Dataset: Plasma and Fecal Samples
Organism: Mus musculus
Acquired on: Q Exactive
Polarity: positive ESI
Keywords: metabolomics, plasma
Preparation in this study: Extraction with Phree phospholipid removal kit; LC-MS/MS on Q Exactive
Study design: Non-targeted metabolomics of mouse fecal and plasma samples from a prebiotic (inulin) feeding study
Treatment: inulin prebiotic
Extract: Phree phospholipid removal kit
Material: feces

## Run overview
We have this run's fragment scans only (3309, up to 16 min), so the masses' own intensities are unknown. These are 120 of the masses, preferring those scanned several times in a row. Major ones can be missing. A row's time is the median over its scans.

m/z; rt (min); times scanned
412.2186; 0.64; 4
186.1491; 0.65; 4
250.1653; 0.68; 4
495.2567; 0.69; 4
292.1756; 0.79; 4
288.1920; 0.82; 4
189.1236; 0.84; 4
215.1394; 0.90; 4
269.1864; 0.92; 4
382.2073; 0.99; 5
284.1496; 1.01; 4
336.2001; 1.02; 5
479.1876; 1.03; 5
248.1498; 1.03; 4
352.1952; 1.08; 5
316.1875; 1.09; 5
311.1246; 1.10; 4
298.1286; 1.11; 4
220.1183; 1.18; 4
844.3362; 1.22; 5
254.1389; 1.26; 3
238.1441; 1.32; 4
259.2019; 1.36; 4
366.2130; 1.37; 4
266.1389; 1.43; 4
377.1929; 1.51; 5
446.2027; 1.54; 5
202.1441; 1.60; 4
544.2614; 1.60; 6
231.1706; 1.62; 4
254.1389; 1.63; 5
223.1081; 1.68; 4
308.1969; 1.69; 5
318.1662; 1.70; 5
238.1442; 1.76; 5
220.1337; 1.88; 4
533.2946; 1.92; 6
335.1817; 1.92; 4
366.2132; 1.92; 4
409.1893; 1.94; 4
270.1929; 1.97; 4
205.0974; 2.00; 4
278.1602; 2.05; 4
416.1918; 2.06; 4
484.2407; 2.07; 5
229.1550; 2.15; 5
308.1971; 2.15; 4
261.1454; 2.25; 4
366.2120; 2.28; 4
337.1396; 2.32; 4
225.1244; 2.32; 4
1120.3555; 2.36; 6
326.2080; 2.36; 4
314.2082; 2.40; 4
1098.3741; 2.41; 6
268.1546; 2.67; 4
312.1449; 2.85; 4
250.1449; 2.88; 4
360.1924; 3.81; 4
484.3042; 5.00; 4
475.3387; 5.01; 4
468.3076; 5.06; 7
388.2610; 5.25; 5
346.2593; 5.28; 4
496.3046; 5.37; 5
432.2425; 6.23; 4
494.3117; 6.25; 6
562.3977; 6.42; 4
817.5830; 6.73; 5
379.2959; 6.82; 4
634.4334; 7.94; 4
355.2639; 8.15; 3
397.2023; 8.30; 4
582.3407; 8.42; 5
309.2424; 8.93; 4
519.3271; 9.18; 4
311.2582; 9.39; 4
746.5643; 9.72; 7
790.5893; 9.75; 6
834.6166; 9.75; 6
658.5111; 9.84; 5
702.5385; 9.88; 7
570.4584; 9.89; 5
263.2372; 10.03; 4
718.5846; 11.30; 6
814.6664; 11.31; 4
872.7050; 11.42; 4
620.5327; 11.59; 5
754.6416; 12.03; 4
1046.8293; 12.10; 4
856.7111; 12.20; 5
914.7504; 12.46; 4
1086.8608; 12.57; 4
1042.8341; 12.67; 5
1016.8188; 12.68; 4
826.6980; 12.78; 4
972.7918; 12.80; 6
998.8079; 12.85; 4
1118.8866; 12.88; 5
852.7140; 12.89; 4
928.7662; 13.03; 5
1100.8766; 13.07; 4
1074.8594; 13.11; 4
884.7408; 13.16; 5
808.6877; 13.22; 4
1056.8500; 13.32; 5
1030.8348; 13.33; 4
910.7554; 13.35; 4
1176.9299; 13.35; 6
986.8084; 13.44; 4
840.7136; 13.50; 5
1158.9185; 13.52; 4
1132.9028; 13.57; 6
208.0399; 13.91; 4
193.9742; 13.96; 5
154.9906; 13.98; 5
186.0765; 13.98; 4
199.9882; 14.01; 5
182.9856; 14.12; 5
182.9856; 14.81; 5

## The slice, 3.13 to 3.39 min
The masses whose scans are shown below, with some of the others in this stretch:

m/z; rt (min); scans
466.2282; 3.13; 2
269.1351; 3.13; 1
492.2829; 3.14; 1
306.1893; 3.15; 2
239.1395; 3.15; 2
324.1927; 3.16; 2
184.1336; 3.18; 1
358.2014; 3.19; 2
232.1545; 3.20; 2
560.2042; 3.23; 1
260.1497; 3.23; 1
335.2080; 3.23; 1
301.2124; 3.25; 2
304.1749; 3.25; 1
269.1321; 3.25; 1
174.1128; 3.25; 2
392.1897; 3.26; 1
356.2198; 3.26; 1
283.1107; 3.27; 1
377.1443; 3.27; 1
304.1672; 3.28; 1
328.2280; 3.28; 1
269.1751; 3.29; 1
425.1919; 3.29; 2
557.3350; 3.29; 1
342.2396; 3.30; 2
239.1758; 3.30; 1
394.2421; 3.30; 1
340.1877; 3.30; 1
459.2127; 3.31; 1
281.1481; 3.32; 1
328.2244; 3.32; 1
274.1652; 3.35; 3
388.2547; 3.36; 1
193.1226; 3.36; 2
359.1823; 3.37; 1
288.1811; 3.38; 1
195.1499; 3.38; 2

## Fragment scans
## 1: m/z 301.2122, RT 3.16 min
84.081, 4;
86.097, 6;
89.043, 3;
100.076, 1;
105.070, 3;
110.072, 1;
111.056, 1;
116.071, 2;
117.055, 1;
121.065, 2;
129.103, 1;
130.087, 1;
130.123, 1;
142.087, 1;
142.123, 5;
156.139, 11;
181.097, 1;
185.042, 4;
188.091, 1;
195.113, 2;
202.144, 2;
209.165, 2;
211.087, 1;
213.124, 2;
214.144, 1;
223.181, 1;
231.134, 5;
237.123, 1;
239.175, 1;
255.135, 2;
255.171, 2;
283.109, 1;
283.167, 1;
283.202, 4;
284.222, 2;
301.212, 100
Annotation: Likely formula C15H28N2O4 ([M+H]+, ion C15H29N2O4+). A better scan would help confirm this.
Chance of each structure for C15H28N2O4 [M+H]+:
- CCCCCCC(=O)NCCCCC(NC(C)=O)C(=O)O (in silico) (11%)
- something else (89%)
Annotated peaks:
- 301.212: precursor
- 283.202: C15H27N2O3+
- 255.171: C13H23N2O3+
- 239.175: C13H23N2O2+
- 231.134: C10H19N2O4+
- 223.181: C13H23N2O+
- 214.144: C11H20NO3+
- 213.124: C10H17N2O3+
- 209.165: C12H21N2O+
- 202.144: C10H20NO3+
- 188.091: C8H14NO4+
- 156.139: C9H18NO+
- 142.123: C8H16NO+
- 142.087: C7H12NO2+
- 130.123: C7H16NO+
- 130.087: C6H12NO2+
- 129.103: C6H13N2O+
- 121.065: C8H9O+
- 117.055: C5H9O3+
- 116.071: C5H10NO2+
- 111.056: C5H7N2O+
- 105.070: C8H9+
- 100.076: C5H10NO+
- 86.097: C5H12N+
- 84.081: C5H10N+

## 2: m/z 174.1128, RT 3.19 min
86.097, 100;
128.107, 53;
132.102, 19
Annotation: [M+H]+ of C8H15NO3; a weak lead is N-acetyl-l-leucine, CC(=O)NC(CC(C)C)C(=O)O or something close to it. Likely class: Carboxylic acids and derivatives.
Annotated peaks:
- 132.102: C6H14NO2+
- 128.107: C7H14NO+
- 86.097: C5H12N+

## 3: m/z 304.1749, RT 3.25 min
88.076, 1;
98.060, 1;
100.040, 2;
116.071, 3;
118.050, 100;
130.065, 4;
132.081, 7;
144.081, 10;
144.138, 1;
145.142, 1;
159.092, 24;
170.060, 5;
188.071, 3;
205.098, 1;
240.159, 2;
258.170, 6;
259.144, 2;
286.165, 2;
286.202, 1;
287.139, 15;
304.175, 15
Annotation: Likely formula C14H25NO6 ([M+H]+, ion C14H26NO6+). A better scan would help confirm this.
Annotated peaks:
- 304.175: precursor
- 258.170: C13H24NO4+
- 144.081: C10H10N+
- 132.081: C9H10N+
- 130.065: C9H8N+
- 118.050: C4H8NO3+

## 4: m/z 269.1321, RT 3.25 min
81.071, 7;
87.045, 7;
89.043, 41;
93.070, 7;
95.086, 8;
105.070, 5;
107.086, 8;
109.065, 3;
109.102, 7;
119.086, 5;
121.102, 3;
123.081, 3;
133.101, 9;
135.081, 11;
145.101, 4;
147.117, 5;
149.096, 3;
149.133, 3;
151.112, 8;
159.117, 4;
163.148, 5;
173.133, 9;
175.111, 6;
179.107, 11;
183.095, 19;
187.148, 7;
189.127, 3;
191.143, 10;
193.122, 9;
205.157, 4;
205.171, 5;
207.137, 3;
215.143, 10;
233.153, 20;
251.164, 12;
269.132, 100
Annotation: Low-mass fragments fit 173.133 C13H17+, 163.148 C12H19+, 159.117 C12H15+, 151.112 C10H15O+, 149.133 C11H17+, 149.096 C10H13O+, 147.117 C11H15+, 145.101 C11H13+, 135.081 C9H11O+, 133.101 C10H13+, 123.081 C8H11O+, 121.102 C9H13+, 119.086 C9H11+, 109.102 C8H13+, 109.065 C7H9O+, 107.086 C8H11+, 105.070 C8H9+, 95.086 C7H11+, 93.070 C7H9+, 87.045 C4H7O2+, 81.071 C6H9+.

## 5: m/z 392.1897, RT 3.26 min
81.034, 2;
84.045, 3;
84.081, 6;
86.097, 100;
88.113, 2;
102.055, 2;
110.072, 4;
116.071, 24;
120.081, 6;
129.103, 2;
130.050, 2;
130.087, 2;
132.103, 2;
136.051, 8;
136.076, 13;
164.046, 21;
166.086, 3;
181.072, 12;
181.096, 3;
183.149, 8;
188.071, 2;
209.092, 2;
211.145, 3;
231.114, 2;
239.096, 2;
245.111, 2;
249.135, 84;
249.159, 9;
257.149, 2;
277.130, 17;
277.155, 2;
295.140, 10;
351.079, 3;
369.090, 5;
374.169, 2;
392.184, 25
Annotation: Low-mass fragments fit 136.076 C8H10NO+, 120.081 C8H10N+, 116.071 C5H10NO2+, 86.097 C5H12N+, 84.081 C5H10N+.

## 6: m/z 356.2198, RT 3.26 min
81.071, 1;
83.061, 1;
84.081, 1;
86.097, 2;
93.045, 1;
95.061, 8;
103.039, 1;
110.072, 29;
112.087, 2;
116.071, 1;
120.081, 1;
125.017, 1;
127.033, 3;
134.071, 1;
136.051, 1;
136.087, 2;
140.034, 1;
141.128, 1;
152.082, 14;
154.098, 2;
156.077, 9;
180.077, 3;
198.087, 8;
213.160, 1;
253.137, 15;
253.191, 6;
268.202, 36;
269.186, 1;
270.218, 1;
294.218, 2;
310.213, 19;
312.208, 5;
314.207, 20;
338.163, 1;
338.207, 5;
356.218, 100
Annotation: Best ion formula, uncertain: C17H30N3O5+.
Chance of each structure for C17H29N3O5 [M+H]+:
- N(alpha)-acetyl-N(tele)-(1,4-dihydroxynonan-3-yl)-histidine, CCCCCC(O)C(CCO)n1cnc(CC(NC(C)=O)C(=O)O)c1 (41%)
- something else (59%)
Annotated peaks:
- 356.218: precursor
- 314.207: C15H28N3O4+
- 310.213: C16H28N3O3+
- 294.218: C16H28N3O2+
- 268.202: C14H26N3O2+
- 253.191: C14H25N2O2+
- 198.087: C8H12N3O3+
- 180.077: C8H10N3O2+
- 156.077: C6H10N3O2+
- 154.098: C7H12N3O+
- 152.082: C7H10N3O+
- 136.087: C7H10N3+
- 116.071: C5H10NO2+
- 112.087: C5H10N3+
- 110.072: C5H8N3+
- 95.061: C5H7N2+
- 86.097: C5H12N+

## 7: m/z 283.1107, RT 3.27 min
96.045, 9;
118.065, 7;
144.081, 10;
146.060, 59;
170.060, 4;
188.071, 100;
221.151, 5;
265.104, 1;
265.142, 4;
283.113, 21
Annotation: Tentative formulas, best first: C13H19N2O3S+, score 0.68. Top candidate: [M+H]+ of C13H18N2O3S. If C13H19N2O3S+: fragments: 188.071 C11H10NO2+, 146.060 C9H8NO+, 144.081 C10H10N+, 118.065 C8H8N+, 96.045 C5H6NO+.

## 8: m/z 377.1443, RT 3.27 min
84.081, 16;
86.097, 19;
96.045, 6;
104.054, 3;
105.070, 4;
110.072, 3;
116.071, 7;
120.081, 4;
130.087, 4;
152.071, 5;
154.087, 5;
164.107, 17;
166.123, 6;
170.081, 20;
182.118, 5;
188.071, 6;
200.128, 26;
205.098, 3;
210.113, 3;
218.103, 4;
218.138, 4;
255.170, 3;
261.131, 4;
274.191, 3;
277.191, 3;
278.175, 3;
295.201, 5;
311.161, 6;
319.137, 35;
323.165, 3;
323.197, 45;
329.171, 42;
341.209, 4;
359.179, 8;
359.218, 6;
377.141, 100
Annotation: Low-mass fragments fit 166.123 C10H16NO+, 164.107 C10H14NO+, 154.087 C8H12NO2+, 152.071 C8H10NO2+, 130.087 C6H12NO2+, 120.081 C8H10N+, 116.071 C5H10NO2+, 110.072 C5H8N3+, 105.070 C8H9+, 96.045 C5H6NO+, 86.097 C5H12N+, 84.081 C5H10N+.

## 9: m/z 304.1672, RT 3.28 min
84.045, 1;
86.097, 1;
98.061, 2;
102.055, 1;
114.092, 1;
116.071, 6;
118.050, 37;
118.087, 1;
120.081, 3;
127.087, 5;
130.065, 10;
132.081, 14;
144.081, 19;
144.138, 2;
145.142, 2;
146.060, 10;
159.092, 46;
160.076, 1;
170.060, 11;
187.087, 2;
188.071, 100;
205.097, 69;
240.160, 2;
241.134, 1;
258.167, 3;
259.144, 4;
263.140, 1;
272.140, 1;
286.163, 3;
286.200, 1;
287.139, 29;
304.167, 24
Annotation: Likely Val-trp, CC(C)C(N)C(=O)NC(Cc1c[nH]c2ccccc12)C(=O)O or a close isomer (C16H21N3O3, [M+H]+).
Chance of each structure for C16H21N3O3 [M+H]+:
- Val-trp, CC(C)C(N)C(=O)NC(Cc1c[nH]c2ccccc12)C(=O)O (25%)
- tryptophylvaline, CC(C)C(NC(=O)C(N)Cc1c[nH]c2ccccc12)C(=O)O (9%)
- something else (66%)
Annotated peaks:
- 304.167: precursor
- 287.139: C16H19N2O3+
- 205.097: C11H13N2O2+
- 188.071: C11H10NO2+
- 170.060: C11H8NO+
- 159.092: C10H11N2+
- 146.060: C9H8NO+
- 144.081: C10H10N+
- 132.081: C9H10N+
- 130.065: C9H8N+
- 127.087: C6H11N2O+
- 118.050: C4H8NO3+
- 116.071: C5H10NO2+

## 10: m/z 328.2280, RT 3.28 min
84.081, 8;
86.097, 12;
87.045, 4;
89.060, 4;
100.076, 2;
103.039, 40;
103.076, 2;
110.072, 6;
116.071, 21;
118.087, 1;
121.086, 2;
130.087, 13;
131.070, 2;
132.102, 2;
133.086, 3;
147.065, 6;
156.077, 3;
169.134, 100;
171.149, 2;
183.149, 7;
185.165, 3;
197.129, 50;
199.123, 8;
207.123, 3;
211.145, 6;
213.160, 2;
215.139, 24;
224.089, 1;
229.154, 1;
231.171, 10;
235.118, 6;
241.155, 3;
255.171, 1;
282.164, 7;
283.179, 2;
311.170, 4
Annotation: Best ion formula, uncertain: C21H30NO2+. The call may need more than this one scan. Some main peaks are unassigned, so the spectrum may be mixed.

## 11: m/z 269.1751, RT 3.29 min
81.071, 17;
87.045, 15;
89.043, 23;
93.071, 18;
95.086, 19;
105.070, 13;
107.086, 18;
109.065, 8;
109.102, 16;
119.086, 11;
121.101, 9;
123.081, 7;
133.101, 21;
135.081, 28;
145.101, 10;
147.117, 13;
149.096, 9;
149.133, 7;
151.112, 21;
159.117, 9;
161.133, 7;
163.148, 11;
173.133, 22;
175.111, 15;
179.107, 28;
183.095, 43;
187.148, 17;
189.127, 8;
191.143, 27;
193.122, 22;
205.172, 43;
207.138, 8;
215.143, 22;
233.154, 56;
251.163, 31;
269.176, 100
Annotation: Likely formula C15H24O4 ([M+H]+, ion C15H25O4+).
Chance of each structure for C15H24O4 [M+H]+:
- Deoxydihydro-artemisinin, CC1CCC2C(C)C(O)OC3OC4(C)CCC1C32O4 (24%)
- CC1CCC2C(C)COC3OC4(C)CCC1C32OO4 (7%)
- CC1CCC2C(C)(C)OC3OC4(C)CCC1C32OO4 (4%)
- something else (65%)
Annotated peaks:
- 269.176: precursor
- 233.154: C15H21O2+
- 215.143: C15H19O+
- 207.138: C13H19O2+
- 193.122: C12H17O2+
- 191.143: C13H19O+
- 189.127: C13H17O+
- 187.148: C14H19+
- 179.107: C11H15O2+
- 175.111: C12H15O+
- 173.133: C13H17+
- 163.148: C12H19+
- 161.133: C12H17+
- 159.117: C12H15+
- 151.112: C10H15O+
- 149.133: C11H17+
- 149.096: C10H13O+
- 147.117: C11H15+
- 145.101: C11H13+
- 135.081: C9H11O+
- 133.101: C10H13+
- 123.081: C8H11O+
- 121.101: C9H13+
- 119.086: C9H11+
- 109.102: C8H13+
- 109.065: C7H9O+
- 107.086: C8H11+
- 105.070: C8H9+
- 95.086: C7H11+
- 93.071: C7H9+
- 87.045: C4H7O2+
- 81.071: C6H9+

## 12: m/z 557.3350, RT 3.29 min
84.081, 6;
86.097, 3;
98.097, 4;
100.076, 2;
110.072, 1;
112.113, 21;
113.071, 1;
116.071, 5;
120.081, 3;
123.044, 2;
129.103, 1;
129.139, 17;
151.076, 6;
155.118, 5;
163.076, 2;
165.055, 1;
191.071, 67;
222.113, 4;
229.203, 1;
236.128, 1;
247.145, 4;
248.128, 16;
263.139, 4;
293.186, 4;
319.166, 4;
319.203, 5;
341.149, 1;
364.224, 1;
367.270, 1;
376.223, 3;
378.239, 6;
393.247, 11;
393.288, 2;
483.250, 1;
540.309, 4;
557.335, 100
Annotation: Best ion formula, uncertain: C30H45N4O6+.
Annotated peaks:
- 557.335: precursor
- 540.309: C30H42N3O6+
- 393.247: C29H31N+•
- 378.239: C20H32N3O4+
- 376.223: C20H30N3O4+
- 319.203: C18H27N2O3+
- 319.166: C17H23N2O4+
- 293.186: C16H25N2O3+
- 263.139: C14H19N2O3+
- 248.128: C14H18NO3+
- 247.145: C14H19N2O2+
- 222.113: C12H16NO3+
- 191.071: C11H11O3+
- 155.118: C8H15N2O+
- 151.076: C9H11O2+
- 129.139: C7H17N2+
- 116.071: C5H10NO2+
- 112.113: C7H14N+
- 98.097: C6H12N+
- 84.081: C5H10N+

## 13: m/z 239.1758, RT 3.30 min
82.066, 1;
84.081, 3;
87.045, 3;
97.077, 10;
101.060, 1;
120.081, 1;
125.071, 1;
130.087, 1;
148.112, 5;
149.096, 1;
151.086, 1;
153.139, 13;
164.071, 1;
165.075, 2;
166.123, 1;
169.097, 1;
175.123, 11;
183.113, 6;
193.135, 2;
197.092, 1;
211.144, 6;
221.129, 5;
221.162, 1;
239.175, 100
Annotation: Best ion formula, uncertain: C13H23N2O2+.
Annotated peaks:
- 239.175: precursor
- 211.144: C11H19N2O2+
- 193.135: C11H17N2O+
- 183.113: C9H15N2O2+
- 175.123: C11H15N2+
- 169.097: C8H13N2O2+
- 166.123: C10H16NO+
- 153.139: C9H17N2+
- 151.086: C8H11N2O+
- 149.096: C10H13O+
- 148.112: C10H14N+
- 130.087: C6H12NO2+
- 125.071: C6H9N2O+
- 120.081: C8H10N+
- 101.060: C5H9O2+
- 97.077: C5H9N2+
- 87.045: C4H7O2+
- 84.081: C5H10N+
- 82.066: C5H8N+

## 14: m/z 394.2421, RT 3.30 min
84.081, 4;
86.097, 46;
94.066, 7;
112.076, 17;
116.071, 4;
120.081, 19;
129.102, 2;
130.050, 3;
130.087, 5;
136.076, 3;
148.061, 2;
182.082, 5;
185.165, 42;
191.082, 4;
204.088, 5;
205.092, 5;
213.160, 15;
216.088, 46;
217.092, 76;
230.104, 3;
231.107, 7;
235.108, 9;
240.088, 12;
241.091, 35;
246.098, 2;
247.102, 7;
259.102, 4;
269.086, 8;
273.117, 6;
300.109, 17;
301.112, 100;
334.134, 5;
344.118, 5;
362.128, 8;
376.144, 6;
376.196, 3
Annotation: Low-mass fragments fit 120.081 C8H10N+, 112.076 C6H10NO+, 94.066 C6H8N+, 86.097 C5H12N+.

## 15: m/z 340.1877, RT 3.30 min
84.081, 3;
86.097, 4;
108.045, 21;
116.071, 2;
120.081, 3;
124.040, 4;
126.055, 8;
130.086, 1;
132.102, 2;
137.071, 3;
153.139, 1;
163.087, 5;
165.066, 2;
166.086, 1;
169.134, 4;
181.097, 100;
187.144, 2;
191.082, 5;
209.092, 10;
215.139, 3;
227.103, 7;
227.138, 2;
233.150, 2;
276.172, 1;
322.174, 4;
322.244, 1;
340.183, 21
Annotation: Likely formula C16H25N3O5 ([M+H]+, ion C16H26N3O5+). Likely class: Carboxylic acids and derivatives.
Annotated peaks:
- 227.103: C10H15N2O4+
- 209.092: C10H13N2O3+
- 191.082: C10H11N2O2+
- 181.097: C9H13N2O2+
- 169.134: C9H17N2O+
- 163.087: C9H11N2O+
- 126.055: C6H8NO2+
- 124.040: C6H6NO2+
- 108.045: C6H6NO+
- 86.097: C5H12N+

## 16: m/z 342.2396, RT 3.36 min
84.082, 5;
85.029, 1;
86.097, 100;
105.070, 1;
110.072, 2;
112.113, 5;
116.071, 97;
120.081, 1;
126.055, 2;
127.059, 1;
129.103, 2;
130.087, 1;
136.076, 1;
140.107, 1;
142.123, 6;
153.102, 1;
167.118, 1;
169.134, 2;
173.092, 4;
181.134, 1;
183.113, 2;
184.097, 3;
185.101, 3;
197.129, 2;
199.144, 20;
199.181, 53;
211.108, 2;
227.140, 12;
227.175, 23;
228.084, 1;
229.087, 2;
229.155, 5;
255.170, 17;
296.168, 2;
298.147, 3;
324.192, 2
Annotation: [M+H]+ of C17H31N3O4; a weak lead is Ile-Ile-Pro, CCC(C)C(N)C(=O)NC(C(=O)N1CCCC1C(=O)O)C(C)CC or something close to it. Likely class: Carboxylic acids and derivatives.
Chance of each structure for C17H31N3O4 [M+H]+:
- Ile-Ile-Pro, CCC(C)C(N)C(=O)NC(C(=O)N1CCCC1C(=O)O)C(C)CC (24%)
- Ile-Leu-Pro, CCC(C)C(N)C(=O)NC(CC(C)C)C(=O)N1CCCC1C(=O)O (8%)
- Leu-Ile-Pro, CCC(C)C(NC(=O)C(N)CC(C)C)C(=O)N1CCCC1C(=O)O (5%)
- Leu-Leu-Pro, CC(C)CC(N)C(=O)NC(CC(C)C)C(=O)N1CCCC1C(=O)O (5%)
- something else (58%)
Annotated peaks:
- 255.170: C13H23N2O3+
- 229.155: C11H21N2O3+
- 227.175: C12H23N2O2+
- 227.140: C11H19N2O3+
- 199.181: C11H23N2O+
- 199.144: C10H19N2O2+
- 173.092: C7H13N2O3+
- 142.123: C8H16NO+
- 116.071: C5H10NO2+
- 112.113: C7H14N+
- 86.097: C5H12N+
- 84.082: C5H10N+

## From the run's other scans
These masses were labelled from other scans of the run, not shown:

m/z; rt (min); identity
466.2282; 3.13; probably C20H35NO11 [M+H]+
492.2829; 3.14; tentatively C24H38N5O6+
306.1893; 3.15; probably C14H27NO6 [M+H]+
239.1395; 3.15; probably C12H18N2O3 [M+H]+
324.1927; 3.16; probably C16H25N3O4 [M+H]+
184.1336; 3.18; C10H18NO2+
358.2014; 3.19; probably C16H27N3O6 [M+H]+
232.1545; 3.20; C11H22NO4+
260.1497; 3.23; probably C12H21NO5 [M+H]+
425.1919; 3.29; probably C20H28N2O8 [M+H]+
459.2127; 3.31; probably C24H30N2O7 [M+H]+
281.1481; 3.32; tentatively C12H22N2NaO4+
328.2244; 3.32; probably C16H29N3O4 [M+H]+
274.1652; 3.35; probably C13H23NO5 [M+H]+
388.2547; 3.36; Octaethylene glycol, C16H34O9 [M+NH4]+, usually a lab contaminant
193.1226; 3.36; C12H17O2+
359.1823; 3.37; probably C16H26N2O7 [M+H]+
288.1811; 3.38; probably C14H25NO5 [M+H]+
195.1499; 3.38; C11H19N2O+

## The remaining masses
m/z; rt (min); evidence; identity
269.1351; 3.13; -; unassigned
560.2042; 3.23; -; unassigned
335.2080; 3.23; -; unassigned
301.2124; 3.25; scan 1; probably C15H28N2O4 [M+H]+
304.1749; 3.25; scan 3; probably C14H25NO6 [M+H]+
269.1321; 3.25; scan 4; unassigned
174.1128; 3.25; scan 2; tentatively N-acetyl-l-leucine or an isomer, C8H15NO3 [M+H]+
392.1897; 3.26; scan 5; unassigned
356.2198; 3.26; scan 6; tentatively C17H30N3O5+
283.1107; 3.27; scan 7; unassigned
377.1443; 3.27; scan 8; unassigned
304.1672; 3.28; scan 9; likely Val-trp or an isomer, C16H21N3O3 [M+H]+
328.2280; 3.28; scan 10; tentatively C21H30NO2+ (the spectrum may be mixed)
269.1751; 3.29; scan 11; probably C15H24O4 [M+H]+
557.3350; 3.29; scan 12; tentatively C30H45N4O6+
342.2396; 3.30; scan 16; tentatively Ile-Ile-Pro or an isomer, C17H31N3O4 [M+H]+
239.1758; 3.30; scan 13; tentatively C13H23N2O2+
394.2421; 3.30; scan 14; unassigned
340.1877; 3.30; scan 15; probably C16H25N3O5 [M+H]+